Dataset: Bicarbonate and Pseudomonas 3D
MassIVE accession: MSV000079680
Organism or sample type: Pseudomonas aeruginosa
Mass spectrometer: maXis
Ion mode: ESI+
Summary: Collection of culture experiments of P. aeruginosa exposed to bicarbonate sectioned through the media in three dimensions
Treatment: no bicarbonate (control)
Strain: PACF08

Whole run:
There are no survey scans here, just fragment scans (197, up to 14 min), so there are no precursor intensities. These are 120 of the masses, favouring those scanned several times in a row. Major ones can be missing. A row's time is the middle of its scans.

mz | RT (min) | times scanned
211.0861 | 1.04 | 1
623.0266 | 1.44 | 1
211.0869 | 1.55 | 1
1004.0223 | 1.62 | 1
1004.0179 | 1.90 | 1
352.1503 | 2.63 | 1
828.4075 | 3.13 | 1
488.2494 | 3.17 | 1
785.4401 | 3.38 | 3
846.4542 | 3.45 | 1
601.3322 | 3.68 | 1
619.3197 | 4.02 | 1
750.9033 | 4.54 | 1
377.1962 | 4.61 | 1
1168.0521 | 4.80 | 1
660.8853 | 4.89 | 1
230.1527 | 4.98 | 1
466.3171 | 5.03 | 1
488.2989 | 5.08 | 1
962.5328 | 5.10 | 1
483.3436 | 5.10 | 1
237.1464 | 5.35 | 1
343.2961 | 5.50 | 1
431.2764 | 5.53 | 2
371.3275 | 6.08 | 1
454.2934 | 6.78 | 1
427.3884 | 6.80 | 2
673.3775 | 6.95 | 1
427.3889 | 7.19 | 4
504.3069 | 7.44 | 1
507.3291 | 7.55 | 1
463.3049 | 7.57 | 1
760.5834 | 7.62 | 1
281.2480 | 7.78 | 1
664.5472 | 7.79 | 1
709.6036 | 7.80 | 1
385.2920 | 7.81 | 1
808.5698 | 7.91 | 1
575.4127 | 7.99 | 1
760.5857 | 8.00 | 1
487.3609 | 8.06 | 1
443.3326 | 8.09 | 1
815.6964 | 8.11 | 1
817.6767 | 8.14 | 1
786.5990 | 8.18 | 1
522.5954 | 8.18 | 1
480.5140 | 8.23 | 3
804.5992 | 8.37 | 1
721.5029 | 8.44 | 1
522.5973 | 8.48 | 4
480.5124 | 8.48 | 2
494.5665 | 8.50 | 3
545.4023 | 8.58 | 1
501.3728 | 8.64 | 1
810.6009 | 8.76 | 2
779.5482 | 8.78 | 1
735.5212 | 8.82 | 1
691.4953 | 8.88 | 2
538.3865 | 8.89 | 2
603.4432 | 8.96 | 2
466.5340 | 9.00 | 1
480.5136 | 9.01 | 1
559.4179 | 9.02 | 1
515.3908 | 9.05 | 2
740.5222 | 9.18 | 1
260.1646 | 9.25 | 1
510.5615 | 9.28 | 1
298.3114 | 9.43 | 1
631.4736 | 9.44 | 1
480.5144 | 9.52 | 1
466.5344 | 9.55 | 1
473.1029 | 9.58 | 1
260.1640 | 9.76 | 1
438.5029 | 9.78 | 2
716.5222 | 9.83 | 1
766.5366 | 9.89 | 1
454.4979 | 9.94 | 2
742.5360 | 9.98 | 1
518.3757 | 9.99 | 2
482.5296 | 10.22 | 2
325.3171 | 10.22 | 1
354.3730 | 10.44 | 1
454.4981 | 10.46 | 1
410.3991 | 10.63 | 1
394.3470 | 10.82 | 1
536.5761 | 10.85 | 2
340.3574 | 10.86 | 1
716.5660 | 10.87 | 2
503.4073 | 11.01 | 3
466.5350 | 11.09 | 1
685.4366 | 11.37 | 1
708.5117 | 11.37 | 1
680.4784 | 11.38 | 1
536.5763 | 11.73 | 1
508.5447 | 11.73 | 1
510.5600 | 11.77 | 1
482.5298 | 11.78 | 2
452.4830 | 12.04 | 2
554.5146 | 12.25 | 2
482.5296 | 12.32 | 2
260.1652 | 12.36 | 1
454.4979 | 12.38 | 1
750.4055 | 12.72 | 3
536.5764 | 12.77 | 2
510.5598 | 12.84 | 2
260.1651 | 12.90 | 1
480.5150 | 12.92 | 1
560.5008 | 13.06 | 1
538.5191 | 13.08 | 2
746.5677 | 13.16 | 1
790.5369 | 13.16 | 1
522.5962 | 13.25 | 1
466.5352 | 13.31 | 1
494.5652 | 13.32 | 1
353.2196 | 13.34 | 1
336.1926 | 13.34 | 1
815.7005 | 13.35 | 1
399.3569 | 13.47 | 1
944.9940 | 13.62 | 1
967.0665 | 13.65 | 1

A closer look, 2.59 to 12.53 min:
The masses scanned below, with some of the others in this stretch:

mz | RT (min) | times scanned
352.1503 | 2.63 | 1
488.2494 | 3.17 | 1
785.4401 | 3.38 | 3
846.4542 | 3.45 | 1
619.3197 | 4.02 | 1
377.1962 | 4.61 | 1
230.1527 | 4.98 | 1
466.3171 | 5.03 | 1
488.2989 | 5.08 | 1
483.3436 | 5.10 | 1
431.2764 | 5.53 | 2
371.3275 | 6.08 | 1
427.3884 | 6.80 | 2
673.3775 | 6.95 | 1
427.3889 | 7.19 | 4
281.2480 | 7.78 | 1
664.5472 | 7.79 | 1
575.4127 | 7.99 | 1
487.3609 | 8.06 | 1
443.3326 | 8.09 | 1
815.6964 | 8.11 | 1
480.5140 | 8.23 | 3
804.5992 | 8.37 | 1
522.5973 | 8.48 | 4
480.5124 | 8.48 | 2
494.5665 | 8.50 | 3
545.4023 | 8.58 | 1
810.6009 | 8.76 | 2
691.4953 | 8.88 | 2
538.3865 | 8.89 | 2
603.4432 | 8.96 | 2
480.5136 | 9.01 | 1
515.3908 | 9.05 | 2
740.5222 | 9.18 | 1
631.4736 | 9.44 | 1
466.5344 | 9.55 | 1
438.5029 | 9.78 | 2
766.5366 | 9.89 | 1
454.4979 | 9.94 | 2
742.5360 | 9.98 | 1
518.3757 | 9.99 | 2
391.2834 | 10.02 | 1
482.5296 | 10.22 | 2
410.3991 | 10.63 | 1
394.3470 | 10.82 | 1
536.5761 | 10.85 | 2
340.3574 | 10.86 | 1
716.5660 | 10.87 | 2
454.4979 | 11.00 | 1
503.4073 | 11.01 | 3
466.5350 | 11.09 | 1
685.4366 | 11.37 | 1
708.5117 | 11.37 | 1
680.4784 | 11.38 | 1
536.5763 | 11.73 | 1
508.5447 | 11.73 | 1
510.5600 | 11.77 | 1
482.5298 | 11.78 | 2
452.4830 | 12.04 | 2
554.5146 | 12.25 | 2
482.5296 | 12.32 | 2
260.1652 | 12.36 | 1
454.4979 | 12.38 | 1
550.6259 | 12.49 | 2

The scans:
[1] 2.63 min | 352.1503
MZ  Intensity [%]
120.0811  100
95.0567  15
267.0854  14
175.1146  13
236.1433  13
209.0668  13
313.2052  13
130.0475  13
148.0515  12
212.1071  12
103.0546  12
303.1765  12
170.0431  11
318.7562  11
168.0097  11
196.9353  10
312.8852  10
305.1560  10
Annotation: Ion formula probably C16H22N3O6+.

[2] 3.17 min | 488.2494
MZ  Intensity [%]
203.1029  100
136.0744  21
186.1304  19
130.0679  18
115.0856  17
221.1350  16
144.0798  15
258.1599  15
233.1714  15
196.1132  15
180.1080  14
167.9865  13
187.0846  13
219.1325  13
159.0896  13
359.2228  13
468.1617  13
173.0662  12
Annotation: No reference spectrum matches. No formula scored well. Small ions: 115.0856 C5H11N2O+.

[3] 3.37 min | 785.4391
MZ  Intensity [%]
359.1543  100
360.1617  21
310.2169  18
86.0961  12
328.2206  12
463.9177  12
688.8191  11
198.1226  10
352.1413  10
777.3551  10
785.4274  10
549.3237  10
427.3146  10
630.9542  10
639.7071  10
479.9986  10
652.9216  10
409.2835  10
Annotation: C35H61N8O12+; most likely C35H60N8O12 as [M+H]+. No structure assigned. A better scan would help confirm this.

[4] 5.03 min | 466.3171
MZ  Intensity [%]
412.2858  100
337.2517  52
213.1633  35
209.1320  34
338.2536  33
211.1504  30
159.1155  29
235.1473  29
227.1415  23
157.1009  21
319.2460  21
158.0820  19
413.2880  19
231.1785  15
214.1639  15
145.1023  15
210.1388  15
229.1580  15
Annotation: Composition C26H44NO6+; not identified further.

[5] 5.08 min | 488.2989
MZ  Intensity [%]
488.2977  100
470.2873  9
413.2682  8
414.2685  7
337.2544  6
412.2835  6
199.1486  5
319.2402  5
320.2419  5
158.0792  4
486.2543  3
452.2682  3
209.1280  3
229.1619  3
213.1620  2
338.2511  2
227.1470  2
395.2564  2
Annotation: glycocholic acid, CC(CCC(=O)NCC(=O)O)C1CCC2C3C(O)CC4CC(O)CCC4(C)C3CC(O)C12C or a close isomer (C26H43NO6, [M+Na]+).
Candidates for C26H43NO6 [M+Na]+, with the chance of each: glycocholic acid, CC(CCC(=O)NCC(=O)O)C1CCC2C3C(O)CC4CC(O)CCC4(C)C3CC(O)C12C (0.45) | CC(CCC(=O)NCC(=O)O)C1CCC2C3(O)CCC4CC(O)CCC4(C)C3CC(O)C12C (0.06) | CC(CCC(=O)NCC(=O)O)C1CCC2C3CC(O)C4CC(O)CCC4(C)C3CC(O)C12C (0.03) | something else (0.46)

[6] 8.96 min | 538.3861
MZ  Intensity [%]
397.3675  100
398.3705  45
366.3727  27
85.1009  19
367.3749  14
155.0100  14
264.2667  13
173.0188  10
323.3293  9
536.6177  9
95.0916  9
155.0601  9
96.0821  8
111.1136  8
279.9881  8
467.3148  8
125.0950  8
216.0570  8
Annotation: Composition C27H57NO7P+; not identified further.

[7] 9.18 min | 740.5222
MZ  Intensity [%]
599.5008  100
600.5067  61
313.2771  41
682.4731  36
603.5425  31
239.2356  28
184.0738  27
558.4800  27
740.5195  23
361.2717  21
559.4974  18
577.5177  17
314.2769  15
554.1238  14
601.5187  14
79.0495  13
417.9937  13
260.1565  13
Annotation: Composition C41H75NO8P+; not identified further.

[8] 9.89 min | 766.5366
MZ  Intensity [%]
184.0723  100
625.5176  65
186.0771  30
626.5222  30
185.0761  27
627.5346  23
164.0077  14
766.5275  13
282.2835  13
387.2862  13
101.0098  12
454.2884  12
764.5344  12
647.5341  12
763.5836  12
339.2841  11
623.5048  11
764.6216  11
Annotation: Composition C43H77NO8P+; not identified further. Likely class: Glycerophospholipids.

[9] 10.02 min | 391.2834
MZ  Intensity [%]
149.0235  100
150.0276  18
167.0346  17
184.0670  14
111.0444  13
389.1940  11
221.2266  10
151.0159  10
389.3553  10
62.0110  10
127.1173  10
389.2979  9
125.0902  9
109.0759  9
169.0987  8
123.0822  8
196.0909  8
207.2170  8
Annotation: Composition C24H39O4+; not identified further.

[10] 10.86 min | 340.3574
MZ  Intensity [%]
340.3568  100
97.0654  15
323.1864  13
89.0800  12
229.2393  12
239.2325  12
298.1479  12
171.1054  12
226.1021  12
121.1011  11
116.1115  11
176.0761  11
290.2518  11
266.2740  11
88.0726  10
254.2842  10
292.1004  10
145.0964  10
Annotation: Ion formula probably C22H46NO+.

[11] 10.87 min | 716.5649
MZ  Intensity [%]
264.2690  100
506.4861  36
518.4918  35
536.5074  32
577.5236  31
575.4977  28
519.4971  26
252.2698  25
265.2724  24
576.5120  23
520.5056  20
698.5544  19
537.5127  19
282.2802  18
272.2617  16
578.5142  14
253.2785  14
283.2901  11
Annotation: C40H78NO9+; most likely C40H77NO9 as [M+H]+. No structure assigned.

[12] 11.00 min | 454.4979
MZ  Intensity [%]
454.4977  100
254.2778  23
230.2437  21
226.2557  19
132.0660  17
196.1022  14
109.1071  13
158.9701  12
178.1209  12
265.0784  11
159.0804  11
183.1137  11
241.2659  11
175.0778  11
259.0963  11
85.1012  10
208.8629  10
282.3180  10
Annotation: Ion formula probably C30H64NO+. A better scan would help confirm this. Much of the strong signal is not assigned to this ion.

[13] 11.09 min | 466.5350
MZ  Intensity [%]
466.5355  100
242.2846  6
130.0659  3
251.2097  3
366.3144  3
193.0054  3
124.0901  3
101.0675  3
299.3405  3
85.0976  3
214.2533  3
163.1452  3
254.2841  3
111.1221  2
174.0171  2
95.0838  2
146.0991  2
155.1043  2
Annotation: Ion formula probably C32H68N+.

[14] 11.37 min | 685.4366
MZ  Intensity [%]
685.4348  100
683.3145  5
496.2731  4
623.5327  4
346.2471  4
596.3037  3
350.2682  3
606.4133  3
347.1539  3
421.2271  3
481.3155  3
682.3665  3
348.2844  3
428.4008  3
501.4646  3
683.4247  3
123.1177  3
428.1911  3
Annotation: Composition C42H63NaO4P+; not identified further. This ion alone may not settle the call.

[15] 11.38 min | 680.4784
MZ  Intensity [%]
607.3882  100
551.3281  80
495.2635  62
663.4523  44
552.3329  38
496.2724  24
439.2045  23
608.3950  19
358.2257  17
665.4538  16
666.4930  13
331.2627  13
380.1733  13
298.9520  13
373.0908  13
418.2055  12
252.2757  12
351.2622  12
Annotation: Likely Tris(2,4-di-tert-butylphenyl)phosphate, CC(C)(C)c1ccc(OP(=O)(Oc2ccc(C(C)(C)C)cc2C(C)(C)C)Oc2ccc(C(C)(C)C)cc2C(C)(C)C)c(C(C)(C)C)c1 (C42H63O4P, [M+NH4]+).
Candidates for C42H63O4P [M+NH4]+, with the chance of each: Tris(2,4-di-tert-butylphenyl)phosphate, CC(C)(C)c1ccc(OP(=O)(Oc2ccc(C(C)(C)C)cc2C(C)(C)C)Oc2ccc(C(C)(C)C)cc2C(C)(C)C)c(C(C)(C)C)c1 (0.80) | something else (0.20)

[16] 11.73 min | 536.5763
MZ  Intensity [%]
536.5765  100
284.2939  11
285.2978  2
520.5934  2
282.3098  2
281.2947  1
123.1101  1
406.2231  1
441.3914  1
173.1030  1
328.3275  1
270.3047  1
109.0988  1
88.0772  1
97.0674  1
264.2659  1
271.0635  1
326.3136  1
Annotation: Ion formula probably C36H74NO+.

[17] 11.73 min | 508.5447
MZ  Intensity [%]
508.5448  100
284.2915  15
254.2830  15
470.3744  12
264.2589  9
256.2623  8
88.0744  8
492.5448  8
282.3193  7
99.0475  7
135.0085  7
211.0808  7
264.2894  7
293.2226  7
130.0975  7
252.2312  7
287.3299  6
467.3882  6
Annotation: Ion formula probably C34H70NO+.

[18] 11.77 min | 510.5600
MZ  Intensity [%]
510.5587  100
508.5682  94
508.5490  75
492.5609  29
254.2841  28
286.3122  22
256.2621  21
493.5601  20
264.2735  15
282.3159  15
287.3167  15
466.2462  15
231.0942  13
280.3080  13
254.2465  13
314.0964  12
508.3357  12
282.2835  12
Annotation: Composition C34H72NO+; not identified further. A better scan would help confirm this. Much of the strong signal is not assigned to this ion.

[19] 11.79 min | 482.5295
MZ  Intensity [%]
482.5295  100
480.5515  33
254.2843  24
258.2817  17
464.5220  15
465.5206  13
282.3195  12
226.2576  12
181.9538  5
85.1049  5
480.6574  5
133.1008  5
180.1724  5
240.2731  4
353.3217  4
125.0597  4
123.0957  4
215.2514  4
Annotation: Composition C32H68NO+; not identified further. A better scan would help confirm this.

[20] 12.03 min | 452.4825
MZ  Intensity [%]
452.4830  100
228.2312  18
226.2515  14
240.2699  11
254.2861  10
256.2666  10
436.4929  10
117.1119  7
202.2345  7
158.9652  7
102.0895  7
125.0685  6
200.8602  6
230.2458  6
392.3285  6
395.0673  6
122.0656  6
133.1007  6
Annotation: Ion formula probably C30H62NO+.

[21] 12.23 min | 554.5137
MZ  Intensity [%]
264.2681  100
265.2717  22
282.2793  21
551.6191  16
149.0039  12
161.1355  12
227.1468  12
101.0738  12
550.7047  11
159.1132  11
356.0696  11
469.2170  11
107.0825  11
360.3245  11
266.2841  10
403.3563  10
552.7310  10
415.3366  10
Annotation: Probably Cer 34:1;O3, C34H67NO4, as [M+H]+. Much of the strong signal is not assigned to this ion.

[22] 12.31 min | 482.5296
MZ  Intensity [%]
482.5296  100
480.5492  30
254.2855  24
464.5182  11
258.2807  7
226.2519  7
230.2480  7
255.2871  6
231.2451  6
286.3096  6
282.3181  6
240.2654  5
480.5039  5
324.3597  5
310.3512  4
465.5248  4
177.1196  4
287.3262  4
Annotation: Composition C32H68NO+; not identified further. A better scan would help confirm this.

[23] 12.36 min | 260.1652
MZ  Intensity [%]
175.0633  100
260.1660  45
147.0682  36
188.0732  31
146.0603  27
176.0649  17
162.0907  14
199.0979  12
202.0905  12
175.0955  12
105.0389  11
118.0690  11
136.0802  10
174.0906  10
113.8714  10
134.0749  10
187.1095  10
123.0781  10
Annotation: [M+H]+ of C16H21NO2; a weak lead is 2-heptyl-3-hydroxy-4(1H)-Quinolone, CCCCCCCc1nc2ccccc2c(O)c1O or something close to it.
Candidates for C16H21NO2 [M+H]+, with the chance of each: 2-heptyl-3-hydroxy-4(1H)-Quinolone, CCCCCCCc1nc2ccccc2c(O)c1O (0.40) | something else (0.60)

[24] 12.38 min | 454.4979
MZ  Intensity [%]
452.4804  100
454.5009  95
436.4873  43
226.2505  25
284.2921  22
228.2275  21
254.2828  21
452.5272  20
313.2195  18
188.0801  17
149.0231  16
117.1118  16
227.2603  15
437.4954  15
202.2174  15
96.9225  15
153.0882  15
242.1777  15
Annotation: Ion formula probably C30H64NO+. Much of the strong signal is not assigned to this ion.

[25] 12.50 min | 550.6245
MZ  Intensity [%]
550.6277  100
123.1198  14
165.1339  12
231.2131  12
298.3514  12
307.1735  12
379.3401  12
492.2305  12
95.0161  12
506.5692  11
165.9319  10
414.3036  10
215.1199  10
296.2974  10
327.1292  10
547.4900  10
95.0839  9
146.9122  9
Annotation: Ion formula probably C38H80N+. A better scan would help confirm this.

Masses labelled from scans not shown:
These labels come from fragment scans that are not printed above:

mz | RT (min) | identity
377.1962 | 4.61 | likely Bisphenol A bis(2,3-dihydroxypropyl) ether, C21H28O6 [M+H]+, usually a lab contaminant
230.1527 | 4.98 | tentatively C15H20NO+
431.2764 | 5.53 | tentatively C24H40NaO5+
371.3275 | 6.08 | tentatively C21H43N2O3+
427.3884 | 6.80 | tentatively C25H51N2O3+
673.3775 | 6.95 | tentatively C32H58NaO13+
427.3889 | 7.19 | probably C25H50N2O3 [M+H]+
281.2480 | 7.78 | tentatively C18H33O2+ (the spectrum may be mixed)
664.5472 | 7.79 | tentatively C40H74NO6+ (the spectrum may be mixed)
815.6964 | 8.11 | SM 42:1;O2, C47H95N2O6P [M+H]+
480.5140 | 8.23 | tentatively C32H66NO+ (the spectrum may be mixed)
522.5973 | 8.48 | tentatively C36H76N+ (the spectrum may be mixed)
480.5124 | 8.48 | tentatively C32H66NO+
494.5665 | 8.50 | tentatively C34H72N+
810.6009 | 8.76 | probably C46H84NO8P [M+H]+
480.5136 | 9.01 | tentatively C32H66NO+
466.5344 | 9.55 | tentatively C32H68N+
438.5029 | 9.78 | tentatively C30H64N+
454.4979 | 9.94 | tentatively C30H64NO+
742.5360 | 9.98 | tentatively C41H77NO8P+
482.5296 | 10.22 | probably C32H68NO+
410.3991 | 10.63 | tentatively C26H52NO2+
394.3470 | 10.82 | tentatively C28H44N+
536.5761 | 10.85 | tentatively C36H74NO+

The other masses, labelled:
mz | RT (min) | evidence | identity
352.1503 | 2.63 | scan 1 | tentatively C16H22N3O6+
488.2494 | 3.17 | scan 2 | unknown
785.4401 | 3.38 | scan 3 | probably C35H60N8O12 [M+H]+
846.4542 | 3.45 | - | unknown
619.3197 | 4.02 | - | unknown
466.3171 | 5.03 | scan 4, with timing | probably [M+H]+ of the molecule that gives 488.2989 (glycocholic acid or an isomer)
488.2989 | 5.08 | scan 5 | glycocholic acid or an isomer, C26H43NO6 [M+Na]+
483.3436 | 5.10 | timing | probably [M+NH4]+ of the molecule that gives 488.2989 (glycocholic acid or an isomer)
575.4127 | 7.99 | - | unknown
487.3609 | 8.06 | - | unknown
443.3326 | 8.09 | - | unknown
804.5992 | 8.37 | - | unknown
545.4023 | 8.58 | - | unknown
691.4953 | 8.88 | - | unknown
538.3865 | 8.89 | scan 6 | C27H57NO7P+
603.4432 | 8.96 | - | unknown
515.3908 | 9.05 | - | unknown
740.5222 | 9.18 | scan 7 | C41H75NO8P+
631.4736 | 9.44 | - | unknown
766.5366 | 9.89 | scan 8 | C43H77NO8P+
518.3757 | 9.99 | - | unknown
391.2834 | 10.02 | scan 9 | C24H39O4+
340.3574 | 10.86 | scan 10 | tentatively C22H46NO+
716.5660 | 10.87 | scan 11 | probably C40H77NO9 [M+H]+
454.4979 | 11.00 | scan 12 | tentatively C30H64NO+ (the spectrum may be mixed)
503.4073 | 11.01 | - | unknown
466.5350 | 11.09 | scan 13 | tentatively C32H68N+
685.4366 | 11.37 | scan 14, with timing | probably [M+Na]+ of the molecule that gives 680.4784 (likely Tris(2,4-di-tert-butylphenyl)phosphate), usually a lab contaminant
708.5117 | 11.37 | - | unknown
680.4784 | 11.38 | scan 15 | likely Tris(2,4-di-tert-butylphenyl)phosphate, C42H63O4P [M+NH4]+, usually a lab contaminant
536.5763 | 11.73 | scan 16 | tentatively C36H74NO+
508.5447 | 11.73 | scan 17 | tentatively C34H70NO+
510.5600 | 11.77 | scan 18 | probably C34H72NO+ (the spectrum may be mixed)
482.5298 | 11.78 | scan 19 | probably C32H68NO+
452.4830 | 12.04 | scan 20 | tentatively C30H62NO+
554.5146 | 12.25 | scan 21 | likely Cer 34:1;O3, C34H67NO4 [M+H]+ (the spectrum may be mixed)
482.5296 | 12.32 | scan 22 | probably C32H68NO+
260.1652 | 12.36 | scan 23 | tentatively 2-heptyl-3-hydroxy-4(1H)-Quinolone or an isomer, C16H21NO2 [M+H]+
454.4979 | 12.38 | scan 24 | tentatively C30H64NO+ (the spectrum may be mixed)
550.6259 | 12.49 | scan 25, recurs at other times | tentatively C38H80N+ (perhaps background, or a peak's tail)

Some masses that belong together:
- At 5.08 min, 3 masses probably come from one molecule, glycocholic acid or an isomer (C26H43NO6): 488.2989 [M+Na]+, 466.3171 [M+H]+ and 483.3436 [M+NH4]+.
- At 11.38 min, 2 masses probably come from one molecule, likely Tris(2,4-di-tert-butylphenyl)phosphate (C42H63O4P), usually a lab contaminant: 680.4784 [M+NH4]+ and 685.4366 [M+Na]+.